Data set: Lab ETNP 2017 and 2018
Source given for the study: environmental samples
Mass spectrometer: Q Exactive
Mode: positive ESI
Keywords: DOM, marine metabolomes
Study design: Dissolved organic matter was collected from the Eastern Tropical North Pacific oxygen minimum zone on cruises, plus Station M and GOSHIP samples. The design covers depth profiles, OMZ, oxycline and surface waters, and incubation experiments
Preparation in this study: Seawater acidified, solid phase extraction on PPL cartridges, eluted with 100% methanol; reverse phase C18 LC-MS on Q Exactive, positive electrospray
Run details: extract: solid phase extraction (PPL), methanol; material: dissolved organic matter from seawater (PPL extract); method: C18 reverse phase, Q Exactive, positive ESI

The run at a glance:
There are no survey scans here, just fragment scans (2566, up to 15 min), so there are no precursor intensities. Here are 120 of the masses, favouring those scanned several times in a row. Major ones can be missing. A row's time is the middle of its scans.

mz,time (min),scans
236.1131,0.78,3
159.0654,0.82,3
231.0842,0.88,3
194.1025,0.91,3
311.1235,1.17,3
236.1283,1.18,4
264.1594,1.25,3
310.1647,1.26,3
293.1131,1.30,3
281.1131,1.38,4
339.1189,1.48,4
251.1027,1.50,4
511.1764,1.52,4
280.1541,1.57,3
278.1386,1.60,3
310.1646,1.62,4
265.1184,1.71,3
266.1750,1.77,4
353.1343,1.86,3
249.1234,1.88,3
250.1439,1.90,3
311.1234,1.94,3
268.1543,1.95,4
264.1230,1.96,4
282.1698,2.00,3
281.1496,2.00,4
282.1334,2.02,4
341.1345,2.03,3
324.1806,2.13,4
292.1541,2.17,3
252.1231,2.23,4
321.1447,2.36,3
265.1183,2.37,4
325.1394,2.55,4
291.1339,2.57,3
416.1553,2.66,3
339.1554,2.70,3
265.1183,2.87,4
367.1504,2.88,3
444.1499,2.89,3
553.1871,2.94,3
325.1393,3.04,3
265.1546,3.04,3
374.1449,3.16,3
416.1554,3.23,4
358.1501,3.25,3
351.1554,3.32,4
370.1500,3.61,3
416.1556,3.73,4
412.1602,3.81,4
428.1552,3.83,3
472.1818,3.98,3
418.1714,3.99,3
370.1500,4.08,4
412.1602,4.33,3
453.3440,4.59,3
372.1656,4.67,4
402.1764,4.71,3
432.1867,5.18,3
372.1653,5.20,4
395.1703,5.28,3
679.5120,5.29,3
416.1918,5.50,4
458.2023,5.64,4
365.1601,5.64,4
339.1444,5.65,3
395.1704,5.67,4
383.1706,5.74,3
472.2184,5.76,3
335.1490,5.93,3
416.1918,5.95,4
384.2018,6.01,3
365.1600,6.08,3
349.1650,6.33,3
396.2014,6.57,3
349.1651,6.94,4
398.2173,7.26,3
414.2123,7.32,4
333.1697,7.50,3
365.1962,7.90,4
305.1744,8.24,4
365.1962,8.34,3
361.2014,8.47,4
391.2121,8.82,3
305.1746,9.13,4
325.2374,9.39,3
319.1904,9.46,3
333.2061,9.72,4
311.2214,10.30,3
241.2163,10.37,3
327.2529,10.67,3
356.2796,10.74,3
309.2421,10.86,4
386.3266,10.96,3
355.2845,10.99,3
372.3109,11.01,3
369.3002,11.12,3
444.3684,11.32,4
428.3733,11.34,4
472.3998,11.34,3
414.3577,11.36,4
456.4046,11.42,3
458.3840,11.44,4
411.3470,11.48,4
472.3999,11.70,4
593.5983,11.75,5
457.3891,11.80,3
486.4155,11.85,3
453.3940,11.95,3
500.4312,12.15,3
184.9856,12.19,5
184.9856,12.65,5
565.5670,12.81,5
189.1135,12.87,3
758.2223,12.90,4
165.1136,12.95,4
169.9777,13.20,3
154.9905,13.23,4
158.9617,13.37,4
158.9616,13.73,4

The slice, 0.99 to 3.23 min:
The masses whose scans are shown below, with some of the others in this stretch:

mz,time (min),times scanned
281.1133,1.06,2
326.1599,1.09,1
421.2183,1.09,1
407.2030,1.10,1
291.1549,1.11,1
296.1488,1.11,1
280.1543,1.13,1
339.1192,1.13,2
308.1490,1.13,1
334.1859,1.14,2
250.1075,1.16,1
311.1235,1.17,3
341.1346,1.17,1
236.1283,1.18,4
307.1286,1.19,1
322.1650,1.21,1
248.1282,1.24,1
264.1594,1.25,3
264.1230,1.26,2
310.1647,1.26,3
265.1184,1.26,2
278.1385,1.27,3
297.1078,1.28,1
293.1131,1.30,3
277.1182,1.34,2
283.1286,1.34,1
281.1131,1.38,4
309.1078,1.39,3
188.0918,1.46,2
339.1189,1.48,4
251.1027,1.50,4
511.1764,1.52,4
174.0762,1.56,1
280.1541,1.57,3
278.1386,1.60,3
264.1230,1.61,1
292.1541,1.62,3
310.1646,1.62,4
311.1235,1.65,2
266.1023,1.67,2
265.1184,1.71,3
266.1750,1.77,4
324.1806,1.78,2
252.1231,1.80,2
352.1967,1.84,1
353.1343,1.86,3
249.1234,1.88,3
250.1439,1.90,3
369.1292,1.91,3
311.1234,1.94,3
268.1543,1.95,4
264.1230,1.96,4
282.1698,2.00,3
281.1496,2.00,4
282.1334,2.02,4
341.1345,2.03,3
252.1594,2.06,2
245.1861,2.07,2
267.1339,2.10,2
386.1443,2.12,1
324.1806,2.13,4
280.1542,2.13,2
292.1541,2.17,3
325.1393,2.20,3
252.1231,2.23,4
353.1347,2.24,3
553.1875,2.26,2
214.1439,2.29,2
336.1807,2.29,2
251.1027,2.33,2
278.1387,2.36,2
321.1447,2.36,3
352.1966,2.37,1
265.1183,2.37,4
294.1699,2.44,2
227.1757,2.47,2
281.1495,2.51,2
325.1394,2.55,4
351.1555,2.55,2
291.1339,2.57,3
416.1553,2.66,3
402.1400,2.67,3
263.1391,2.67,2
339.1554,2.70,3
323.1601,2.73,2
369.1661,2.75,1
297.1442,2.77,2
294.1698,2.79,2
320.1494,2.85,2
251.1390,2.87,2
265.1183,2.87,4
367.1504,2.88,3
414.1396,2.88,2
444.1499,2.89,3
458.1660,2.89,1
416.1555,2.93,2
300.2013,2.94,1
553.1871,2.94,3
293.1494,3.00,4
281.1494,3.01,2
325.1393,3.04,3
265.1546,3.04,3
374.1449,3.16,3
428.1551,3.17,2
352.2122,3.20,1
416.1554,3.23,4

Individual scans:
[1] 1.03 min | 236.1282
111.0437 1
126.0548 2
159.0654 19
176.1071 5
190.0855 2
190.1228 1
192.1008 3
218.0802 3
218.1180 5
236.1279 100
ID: Ion formula probably C13H18NO3+.

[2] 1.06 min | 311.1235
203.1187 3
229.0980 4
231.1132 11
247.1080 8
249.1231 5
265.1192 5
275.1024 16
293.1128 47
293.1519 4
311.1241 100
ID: Ion C14H19N2O6+, likely [M+H]+ of C14H18N2O6; structure open. Estimated probability 0.92.
Structure candidates for C14H18N2O6 [M+H]+, most likely first: 0.14 O=C(O)CCCNC1=CC(=O)C(NCCCC(=O)O)=CC1=O; 0.06 O=C(O)CCCCNC=CC1=CC(C(=O)O)=NC(C(=O)O)C1 (in silico); 0.80 not listed
Peaks: 203.1187: C12H15N2O+; 229.0980: C13H13N2O2+; 231.1132: C13H15N2O2+; 247.1080: C13H15N2O3+; 249.1231: C13H17N2O3+; 265.1192: C13H17N2O4+; 275.1024: C14H15N2O4+; 293.1128: C14H17N2O5+; 311.1241: C14H19N2O6+ precursor

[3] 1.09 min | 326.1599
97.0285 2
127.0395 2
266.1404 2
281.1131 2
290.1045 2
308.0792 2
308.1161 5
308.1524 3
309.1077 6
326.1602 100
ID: Ion formula probably C16H24NO6+. A better scan would help confirm this.

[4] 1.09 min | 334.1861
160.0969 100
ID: Ion formula probably C15H28NO7+. A better scan would help confirm this. Estimated probability 0.88.
Peaks: 160.0969: C7H14NO3+

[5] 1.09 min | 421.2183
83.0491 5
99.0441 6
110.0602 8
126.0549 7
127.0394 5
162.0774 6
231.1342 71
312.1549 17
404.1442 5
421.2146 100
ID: Small ions: 162.0774 C7H8N5+, 127.0394 C6H7O3+, 126.0549 C6H8NO2+, 110.0602 C6H8NO+, 99.0441 C5H7O2+, 83.0491 C5H7O+.

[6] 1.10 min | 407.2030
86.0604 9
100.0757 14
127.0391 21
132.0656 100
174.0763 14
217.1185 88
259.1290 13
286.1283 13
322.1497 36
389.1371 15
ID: Ranked ion formulas (unconfirmed): C17H31N2O9+, score 0.40. Small ions: 132.0656 C5H10NO3+, 127.0391 C6H7O3+, 100.0757 C5H10NO+, 86.0604 C4H8NO+.

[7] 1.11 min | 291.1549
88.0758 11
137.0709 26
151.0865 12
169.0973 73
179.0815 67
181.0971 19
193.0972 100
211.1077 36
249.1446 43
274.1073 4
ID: Ion C12H23N2O6+, likely [M+H]+ of C12H22N2O6; structure open. Estimated probability 0.96.
Peaks: 88.0758: C4H10NO+; 137.0709: C7H9N2O+; 151.0865: C8H11N2O+; 169.0973: C8H13N2O2+; 179.0815: C9H11N2O2+; 181.0971: C9H13N2O2+; 193.0972: C10H13N2O2+; 211.1077: C10H15N2O3+; 249.1446: C10H21N2O5+

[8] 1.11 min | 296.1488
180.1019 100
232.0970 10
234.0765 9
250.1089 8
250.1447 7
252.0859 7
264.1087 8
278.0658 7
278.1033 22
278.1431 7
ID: Ion formula probably C15H22NO5+. Estimated probability 0.69.
Peaks: 180.1019: C10H14NO2+; 232.0970: C13H14NO3+; 234.0765: C12H12NO4+; 250.1447: C14H20NO3+; 252.0859: C12H14NO5+

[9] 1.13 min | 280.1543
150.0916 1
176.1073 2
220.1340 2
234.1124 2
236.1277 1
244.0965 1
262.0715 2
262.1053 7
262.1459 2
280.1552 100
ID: Ion formula probably C15H22NO4+. A better scan would help confirm this.

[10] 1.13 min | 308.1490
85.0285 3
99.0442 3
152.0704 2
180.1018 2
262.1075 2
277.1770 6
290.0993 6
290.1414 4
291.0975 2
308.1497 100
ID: Ion formula probably C16H22NO5+. Estimated probability 0.62.
Peaks: 85.0285: C4H5O2+; 99.0442: C5H7O2+; 152.0704: C8H10NO2+; 180.1018: C10H14NO2+; 262.1075: C14H16NO4+; 308.1497: C16H22NO5+ precursor

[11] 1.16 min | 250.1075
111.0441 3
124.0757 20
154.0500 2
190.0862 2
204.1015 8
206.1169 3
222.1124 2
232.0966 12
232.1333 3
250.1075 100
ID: Ion formula C13H16NO4+; adduct and structure open. Estimated probability 0.99.
Peaks: 111.0441: C6H7O2+; 124.0757: C7H10NO+; 154.0500: C7H8NO3+; 190.0862: C11H12NO2+; 204.1015: C12H14NO2+; 206.1169: C12H16NO2+; 222.1124: C12H16NO3+; 232.0966: C13H14NO3+; 250.1075: C13H16NO4+ precursor

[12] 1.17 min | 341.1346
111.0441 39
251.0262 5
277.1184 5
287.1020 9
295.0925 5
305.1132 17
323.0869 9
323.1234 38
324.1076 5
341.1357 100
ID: Ion formula C15H21N2O7+; adduct and structure open. This ion alone may not settle the call. Estimated probability 0.96.
Peaks: 111.0441: C6H7O2+; 277.1184: C14H17N2O4+; 287.1020: C15H15N2O4+; 295.0925: C13H15N2O6+; 305.1132: C15H17N2O5+; 323.1234: C15H19N2O6+; 324.1076: C15H18NO7+; 341.1357: C15H21N2O7+ precursor

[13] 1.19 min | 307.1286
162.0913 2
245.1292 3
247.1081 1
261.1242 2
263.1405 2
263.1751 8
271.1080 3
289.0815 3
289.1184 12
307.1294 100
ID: Ion formula C15H19N2O5+; adduct and structure open. Estimated probability 1.00.
Peaks: 162.0913: C10H12NO+; 245.1292: C14H17N2O2+; 247.1081: C13H15N2O3+; 261.1242: C14H17N2O3+; 271.1080: C15H15N2O3+; 289.1184: C15H17N2O4+; 307.1294: C15H19N2O5+ precursor

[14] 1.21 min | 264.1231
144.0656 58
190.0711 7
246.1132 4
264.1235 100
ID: Ion formula C14H18NO4+; adduct and structure open. Estimated probability 1.00.
Peaks: 144.0656: C6H10NO3+; 246.1132: C14H16NO3+; 264.1235: C14H18NO4+ precursor

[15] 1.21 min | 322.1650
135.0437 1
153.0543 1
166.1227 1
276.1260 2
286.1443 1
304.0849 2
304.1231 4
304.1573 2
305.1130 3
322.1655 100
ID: Ion formula probably C17H24NO5+.

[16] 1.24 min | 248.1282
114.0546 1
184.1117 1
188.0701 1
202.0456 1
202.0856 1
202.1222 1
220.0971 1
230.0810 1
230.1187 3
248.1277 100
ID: Ion formula C14H18NO3+; adduct and structure open. Estimated probability 0.97.
Peaks: 114.0546: C5H8NO2+; 184.1117: C13H14N+; 188.0701: C11H10NO2+; 202.0856: C12H12NO2+; 202.1222: C13H16NO+; 220.0971: C12H14NO3+; 248.1277: C14H18NO3+ precursor

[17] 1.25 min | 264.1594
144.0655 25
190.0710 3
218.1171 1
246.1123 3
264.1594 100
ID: Ion formula C15H22NO3+; adduct and structure open. Estimated probability 0.94.
Peaks: 144.0655: C6H10NO3+; 218.1171: C13H16NO2+; 264.1594: C15H22NO3+ precursor

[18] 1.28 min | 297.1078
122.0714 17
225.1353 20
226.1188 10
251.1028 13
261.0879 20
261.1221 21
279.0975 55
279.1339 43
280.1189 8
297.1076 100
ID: Ion formula C13H17N2O6+; adduct and structure open. Estimated probability 1.00.
Peaks: 251.1028: C12H15N2O4+; 261.0879: C13H13N2O4+; 279.0975: C13H15N2O5+; 297.1076: C13H17N2O6+ precursor

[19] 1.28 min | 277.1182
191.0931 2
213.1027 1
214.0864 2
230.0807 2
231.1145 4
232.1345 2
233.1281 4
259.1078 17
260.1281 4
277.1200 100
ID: Ranked ion formulas (unconfirmed): C14H17N2O4+, score 0.91. The first would be C14H16N2O4 as [M+H]+. Under C14H17N2O4+: peaks explained: 259.1078 C14H15N2O3+, 233.1281 C13H17N2O2+, 230.0807 C13H12NO3+, 214.0864 C13H12NO2+, 213.1027 C13H13N2O+. Precursor loses H2O to 259.1078, CO2 to 233.1281.

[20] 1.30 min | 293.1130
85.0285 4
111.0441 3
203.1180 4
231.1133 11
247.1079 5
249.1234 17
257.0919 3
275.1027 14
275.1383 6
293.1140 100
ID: Ion formula C14H17N2O5+; adduct and structure open. Estimated probability 1.00.
Peaks: 85.0285: C4H5O2+; 111.0441: C6H7O2+; 203.1180: C12H15N2O+; 231.1133: C13H15N2O2+; 247.1079: C13H15N2O3+; 249.1234: C13H17N2O3+; 257.0919: C14H13N2O3+; 275.1027: C14H15N2O4+; 293.1140: C14H17N2O5+ precursor

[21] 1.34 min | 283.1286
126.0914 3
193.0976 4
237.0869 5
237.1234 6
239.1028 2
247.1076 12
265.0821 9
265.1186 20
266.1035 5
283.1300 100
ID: Ion formula probably C13H19N2O5+. Estimated probability 0.67.
Peaks: 126.0914: C7H12NO+; 193.0976: C10H13N2O2+; 237.0869: C11H13N2O4+; 237.1234: C12H17N2O3+; 239.1028: C11H15N2O4+; 247.1076: C13H15N2O3+; 265.1186: C13H17N2O4+; 283.1300: C13H19N2O5+ precursor

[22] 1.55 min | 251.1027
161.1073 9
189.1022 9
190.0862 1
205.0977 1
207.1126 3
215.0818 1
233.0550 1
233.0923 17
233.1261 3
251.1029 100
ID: Ion formula C12H15N2O4+; adduct and structure open. Estimated probability 1.00.
Peaks: 161.1073: C10H13N2+; 189.1022: C11H13N2O+; 190.0862: C11H12NO2+; 205.0977: C11H13N2O2+; 207.1126: C11H15N2O2+; 215.0818: C12H11N2O2+; 233.0923: C12H13N2O3+; 251.1029: C12H15N2O4+ precursor

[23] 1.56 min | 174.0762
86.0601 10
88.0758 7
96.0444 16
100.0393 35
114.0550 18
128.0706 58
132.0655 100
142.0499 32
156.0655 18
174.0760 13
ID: Ion C7H12NO4+, likely [M+H]+ of C7H11NO4; structure open. Estimated probability 1.00. Class: Carboxylic acids and derivatives.
Peaks: 86.0601: C4H8NO+; 88.0758: C4H10NO+; 96.0444: C5H6NO+; 100.0393: C4H6NO2+; 114.0550: C5H8NO2+; 128.0706: C6H10NO2+; 132.0655: C5H10NO3+; 142.0499: C6H8NO3+; 156.0655: C7H10NO3+; 174.0760: C7H12NO4+ precursor

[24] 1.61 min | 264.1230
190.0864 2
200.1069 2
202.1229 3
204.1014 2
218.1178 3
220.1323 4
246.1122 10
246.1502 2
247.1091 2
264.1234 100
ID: Ion formula C14H18NO4+; adduct and structure open. Estimated probability 1.00.
Peaks: 190.0864: C11H12NO2+; 200.1069: C13H14NO+; 202.1229: C13H16NO+; 204.1014: C12H14NO2+; 218.1178: C13H16NO2+; 220.1323: C13H18NO2+; 246.1122: C14H16NO3+; 264.1234: C14H18NO4+ precursor

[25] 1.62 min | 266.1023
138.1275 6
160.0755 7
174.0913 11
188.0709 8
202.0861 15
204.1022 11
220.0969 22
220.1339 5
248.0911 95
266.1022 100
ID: Ion formula C13H16NO5+; adduct and structure open. Estimated probability 1.00.
Peaks: 160.0755: C10H10NO+; 174.0913: C11H12NO+; 188.0709: C11H10NO2+; 202.0861: C12H12NO2+; 204.1022: C12H14NO2+; 220.0969: C12H14NO3+; 248.0911: C13H14NO4+; 266.1022: C13H16NO5+ precursor

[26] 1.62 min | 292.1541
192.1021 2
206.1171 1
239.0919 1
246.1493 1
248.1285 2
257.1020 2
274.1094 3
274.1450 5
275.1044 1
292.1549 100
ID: Ion formula C16H22NO4+; adduct and structure open. Estimated probability 0.98.
Peaks: 192.1021: C11H14NO2+; 206.1171: C12H16NO2+; 246.1493: C15H20NO2+; 248.1285: C14H18NO3+; 274.1450: C16H20NO3+; 292.1549: C16H22NO4+ precursor

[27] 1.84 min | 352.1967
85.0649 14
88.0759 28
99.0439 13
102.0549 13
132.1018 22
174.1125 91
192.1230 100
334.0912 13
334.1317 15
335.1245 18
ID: Ion C15H30NO8+, likely [M+H]+ of C15H29NO8; structure open. Estimated probability 0.89. Class: Organooxygen compounds.
Structure candidates for C15H29NO8 [M+H]+, most likely first: 0.09 COC1COC(OC2C(C)OC(O)C(O)C2N(C)C)C(OC)C1O; 0.06 COC1C(O)C(C)OC(OC2C(C)OC(O)C(O)C2N(C)C)C1O (in silico); 0.03 COC1C(OC2C(O)OC(C)C(O)C2N(C)C)OC(C)C(O)C1O (in silico); 0.82 not listed
Peaks: 85.0649: C5H9O+; 88.0759: C4H10NO+; 99.0439: C5H7O2+; 102.0549: C4H8NO2+; 132.1018: C6H14NO2+; 174.1125: C8H16NO3+; 192.1230: C8H18NO4+

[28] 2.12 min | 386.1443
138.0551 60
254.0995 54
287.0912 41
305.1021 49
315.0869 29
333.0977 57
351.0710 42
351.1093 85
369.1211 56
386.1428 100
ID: Ion formula C17H24NO9+; adduct and structure open. Estimated probability 0.95.
Peaks: 287.0912: C16H15O5+; 305.1021: C16H17O6+; 315.0869: C17H15O6+; 333.0977: C17H17O7+; 386.1428: C17H24NO9+ precursor

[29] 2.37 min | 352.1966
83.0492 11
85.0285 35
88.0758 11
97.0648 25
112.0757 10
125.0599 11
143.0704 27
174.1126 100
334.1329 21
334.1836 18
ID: Ion C15H30NO8+, likely [M+H]+ of C15H29NO8; structure open. Estimated probability 0.89.
Peaks: 83.0492: C5H7O+; 85.0285: C4H5O2+; 88.0758: C4H10NO+; 97.0648: C6H9O+; 112.0757: C6H10NO+; 125.0599: C7H9O2+; 143.0704: C7H11O3+; 174.1126: C8H16NO3+

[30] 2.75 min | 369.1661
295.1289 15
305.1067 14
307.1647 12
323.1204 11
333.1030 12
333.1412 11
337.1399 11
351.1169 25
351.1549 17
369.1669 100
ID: Ion formula probably C17H25N2O7+. A better scan would help confirm this. Estimated probability 0.71.
Peaks: 295.1289: C14H19N2O5+; 307.1647: C16H23N2O4+; 337.1399: C16H21N2O6+; 351.1549: C17H23N2O6+; 369.1669: C17H25N2O7+ precursor

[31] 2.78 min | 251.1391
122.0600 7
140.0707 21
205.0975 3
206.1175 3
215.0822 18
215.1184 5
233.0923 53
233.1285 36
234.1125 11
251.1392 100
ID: Ion C13H19N2O3+, likely [M+H]+ of C13H18N2O3; structure open. Estimated probability 0.77.
Peaks: 122.0600: C7H8NO+; 140.0707: C7H10NO2+; 205.0975: C11H13N2O2+; 206.1175: C12H16NO2+; 215.1184: C13H15N2O+; 233.1285: C13H17N2O2+; 234.1125: C13H16NO3+; 251.1392: C13H19N2O3+ precursor

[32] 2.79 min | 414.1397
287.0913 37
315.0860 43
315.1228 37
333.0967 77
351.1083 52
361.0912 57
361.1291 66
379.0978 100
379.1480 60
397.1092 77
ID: Ion C18H24NO10+, likely [M+NH4]+ of C18H20O10; structure open. Estimated probability 0.88.
Peaks: 287.0913: C16H15O5+; 315.0860: C17H15O6+; 333.0967: C17H17O7+; 351.1083: C17H19O8+; 361.0912: C18H17O8+

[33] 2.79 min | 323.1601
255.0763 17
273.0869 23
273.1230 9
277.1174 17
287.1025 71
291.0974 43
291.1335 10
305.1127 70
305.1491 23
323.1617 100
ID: Ion formula probably C16H23N2O5+. The call may need more than this one scan.

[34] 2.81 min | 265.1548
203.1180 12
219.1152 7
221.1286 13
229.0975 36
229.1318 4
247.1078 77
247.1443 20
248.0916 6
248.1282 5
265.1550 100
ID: Ion formula C14H21N2O3+; adduct and structure open. A better scan would help confirm this.

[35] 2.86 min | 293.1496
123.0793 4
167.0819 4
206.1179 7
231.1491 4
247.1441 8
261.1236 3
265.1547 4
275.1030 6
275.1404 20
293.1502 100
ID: Ion formula C15H21N2O4+; adduct and structure open. Estimated probability 0.99.
Peaks: 167.0819: C8H11N2O2+; 206.1179: C12H16NO2+; 231.1491: C14H19N2O+; 247.1441: C14H19N2O2+; 261.1236: C14H17N2O3+; 265.1547: C14H21N2O3+; 293.1502: C15H21N2O4+ precursor

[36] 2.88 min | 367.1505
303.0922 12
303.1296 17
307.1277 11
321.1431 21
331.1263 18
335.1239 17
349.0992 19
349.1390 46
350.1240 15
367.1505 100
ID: Ion formula probably C17H23N2O7+. A better scan would help confirm this. Estimated probability 0.77.
Peaks: 307.1277: C15H19N2O5+; 321.1431: C16H21N2O5+; 335.1239: C16H19N2O6+; 349.1390: C17H21N2O6+; 350.1240: C17H20NO7+; 367.1505: C17H23N2O7+ precursor

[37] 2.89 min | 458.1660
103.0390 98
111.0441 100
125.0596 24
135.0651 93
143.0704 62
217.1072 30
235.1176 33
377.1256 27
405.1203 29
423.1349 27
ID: Ion formula probably C20H28NO11+. Estimated probability 0.78.
Peaks: 103.0390: C4H7O3+; 111.0441: C6H7O2+; 125.0596: C7H9O2+; 135.0651: C5H11O4+; 143.0704: C7H11O3+; 217.1072: C10H17O5+; 235.1176: C10H19O6+

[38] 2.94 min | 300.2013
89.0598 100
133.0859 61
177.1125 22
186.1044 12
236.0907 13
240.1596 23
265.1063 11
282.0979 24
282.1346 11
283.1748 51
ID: Ion formula probably C12H30NO7+. This ion alone may not settle the call. Estimated probability 0.57.
Peaks: 89.0598: C4H9O2+; 283.1748: C12H27O7+

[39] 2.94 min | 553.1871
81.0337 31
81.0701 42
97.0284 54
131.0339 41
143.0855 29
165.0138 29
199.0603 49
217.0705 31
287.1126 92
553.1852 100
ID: Ranked ion formulas (unconfirmed): C21H33N2O15+, score 0.76. Under C21H33N2O15+: assigned ions: 287.1126 C13H19O7+, 217.0705 C9H13O6+, 199.0603 C9H11O5+, 165.0138 C3H5N2O6+, 143.0855 C11H11+, 131.0339 C5H7O4+, 97.0284 C5H5O2+, 81.0701 C6H9+, 81.0337 C5H5O+.

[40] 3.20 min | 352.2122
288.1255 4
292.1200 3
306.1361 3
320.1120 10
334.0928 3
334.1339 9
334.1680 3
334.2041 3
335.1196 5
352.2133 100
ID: Not annotated.

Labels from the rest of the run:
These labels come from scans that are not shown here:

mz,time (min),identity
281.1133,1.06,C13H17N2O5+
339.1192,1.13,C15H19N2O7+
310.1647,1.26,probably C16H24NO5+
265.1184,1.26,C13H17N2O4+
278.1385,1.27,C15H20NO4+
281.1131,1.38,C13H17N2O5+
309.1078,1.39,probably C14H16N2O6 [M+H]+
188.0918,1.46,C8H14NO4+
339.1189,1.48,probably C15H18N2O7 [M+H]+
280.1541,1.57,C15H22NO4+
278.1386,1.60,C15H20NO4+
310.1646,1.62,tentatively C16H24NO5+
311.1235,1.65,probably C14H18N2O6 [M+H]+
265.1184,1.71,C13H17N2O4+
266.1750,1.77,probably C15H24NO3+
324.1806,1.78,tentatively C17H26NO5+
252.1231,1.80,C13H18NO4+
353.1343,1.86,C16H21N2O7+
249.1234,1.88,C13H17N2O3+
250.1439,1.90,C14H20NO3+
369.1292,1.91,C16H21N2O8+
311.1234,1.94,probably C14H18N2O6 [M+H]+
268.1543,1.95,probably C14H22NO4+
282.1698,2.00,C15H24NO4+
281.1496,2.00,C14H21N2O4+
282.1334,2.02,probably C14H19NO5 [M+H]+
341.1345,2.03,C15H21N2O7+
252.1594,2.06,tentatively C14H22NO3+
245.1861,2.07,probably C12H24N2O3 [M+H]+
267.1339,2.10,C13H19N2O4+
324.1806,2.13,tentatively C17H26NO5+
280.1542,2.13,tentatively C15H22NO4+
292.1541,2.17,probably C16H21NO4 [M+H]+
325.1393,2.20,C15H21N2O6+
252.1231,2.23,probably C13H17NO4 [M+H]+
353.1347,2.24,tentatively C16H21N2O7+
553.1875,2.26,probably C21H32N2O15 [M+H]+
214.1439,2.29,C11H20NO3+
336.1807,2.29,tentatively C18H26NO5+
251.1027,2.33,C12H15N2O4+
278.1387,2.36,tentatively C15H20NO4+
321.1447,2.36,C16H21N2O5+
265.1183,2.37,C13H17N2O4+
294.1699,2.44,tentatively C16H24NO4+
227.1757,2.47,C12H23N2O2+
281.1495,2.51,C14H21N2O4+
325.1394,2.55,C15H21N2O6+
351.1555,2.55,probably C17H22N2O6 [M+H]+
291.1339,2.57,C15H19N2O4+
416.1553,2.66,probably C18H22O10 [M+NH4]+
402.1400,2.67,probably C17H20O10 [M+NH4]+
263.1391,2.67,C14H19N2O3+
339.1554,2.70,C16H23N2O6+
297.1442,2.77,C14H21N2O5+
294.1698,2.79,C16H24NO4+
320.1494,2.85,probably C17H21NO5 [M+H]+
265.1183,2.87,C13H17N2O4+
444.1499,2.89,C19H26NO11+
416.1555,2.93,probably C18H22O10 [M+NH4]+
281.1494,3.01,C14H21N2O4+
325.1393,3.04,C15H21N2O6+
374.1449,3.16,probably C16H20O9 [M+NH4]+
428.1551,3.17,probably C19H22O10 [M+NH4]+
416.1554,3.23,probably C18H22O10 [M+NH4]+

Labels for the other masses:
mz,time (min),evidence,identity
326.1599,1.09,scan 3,tentatively C16H24NO6+
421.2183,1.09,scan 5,not assigned
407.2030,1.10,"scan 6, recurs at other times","not assigned (perhaps background, or a peak's tail)"
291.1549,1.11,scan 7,probably C12H22N2O6 [M+H]+
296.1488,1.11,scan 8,tentatively C15H22NO5+
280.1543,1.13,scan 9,tentatively C15H22NO4+
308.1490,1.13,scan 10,tentatively C16H22NO5+
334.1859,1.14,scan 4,tentatively C15H28NO7+
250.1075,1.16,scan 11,C13H16NO4+
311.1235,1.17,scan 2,probably C14H18N2O6 [M+H]+
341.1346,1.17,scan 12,probably C15H21N2O7+
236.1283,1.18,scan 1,tentatively C13H18NO3+
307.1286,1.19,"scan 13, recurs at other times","C15H19N2O5+ (perhaps background, or a peak's tail)"
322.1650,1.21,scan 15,tentatively C17H24NO5+
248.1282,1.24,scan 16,C14H18NO3+
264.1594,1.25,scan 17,C15H22NO3+
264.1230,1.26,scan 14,C14H18NO4+
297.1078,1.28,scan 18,C13H17N2O6+
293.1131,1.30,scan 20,C14H17N2O5+
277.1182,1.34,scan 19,not assigned
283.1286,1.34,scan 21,tentatively C13H19N2O5+
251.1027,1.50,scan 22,C12H15N2O4+
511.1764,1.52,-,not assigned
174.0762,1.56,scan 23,probably C7H11NO4 [M+H]+
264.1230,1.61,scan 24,C14H18NO4+
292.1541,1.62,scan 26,C16H22NO4+
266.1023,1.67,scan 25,C13H16NO5+
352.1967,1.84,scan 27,probably C15H29NO8 [M+H]+
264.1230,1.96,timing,probably [M+H-H2O]+ of the molecule that gives 282.1334 (C14H19NO5)
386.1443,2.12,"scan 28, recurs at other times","C17H24NO9+ (perhaps background, or a peak's tail)"
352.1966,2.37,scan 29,probably C15H29NO8 [M+H]+
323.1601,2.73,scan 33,tentatively C16H23N2O5+
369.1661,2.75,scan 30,tentatively C17H25N2O7+
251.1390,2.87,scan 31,probably C13H18N2O3 [M+H]+
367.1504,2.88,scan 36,tentatively C17H23N2O7+
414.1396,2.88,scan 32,probably C18H20O10 [M+NH4]+
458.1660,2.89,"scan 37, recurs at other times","tentatively C20H28NO11+ (perhaps background, or a peak's tail)"
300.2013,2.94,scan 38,tentatively C12H30NO7+
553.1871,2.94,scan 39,not assigned
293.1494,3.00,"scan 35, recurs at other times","C15H21N2O4+ (perhaps background, or a peak's tail)"
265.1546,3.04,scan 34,probably C14H21N2O3+
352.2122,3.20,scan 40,not assigned

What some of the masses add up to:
- At 2.02 min, 2 masses probably come from one molecule, C14H19NO5: 282.1334 [M+H]+ and 264.1230 [M+H-H2O]+.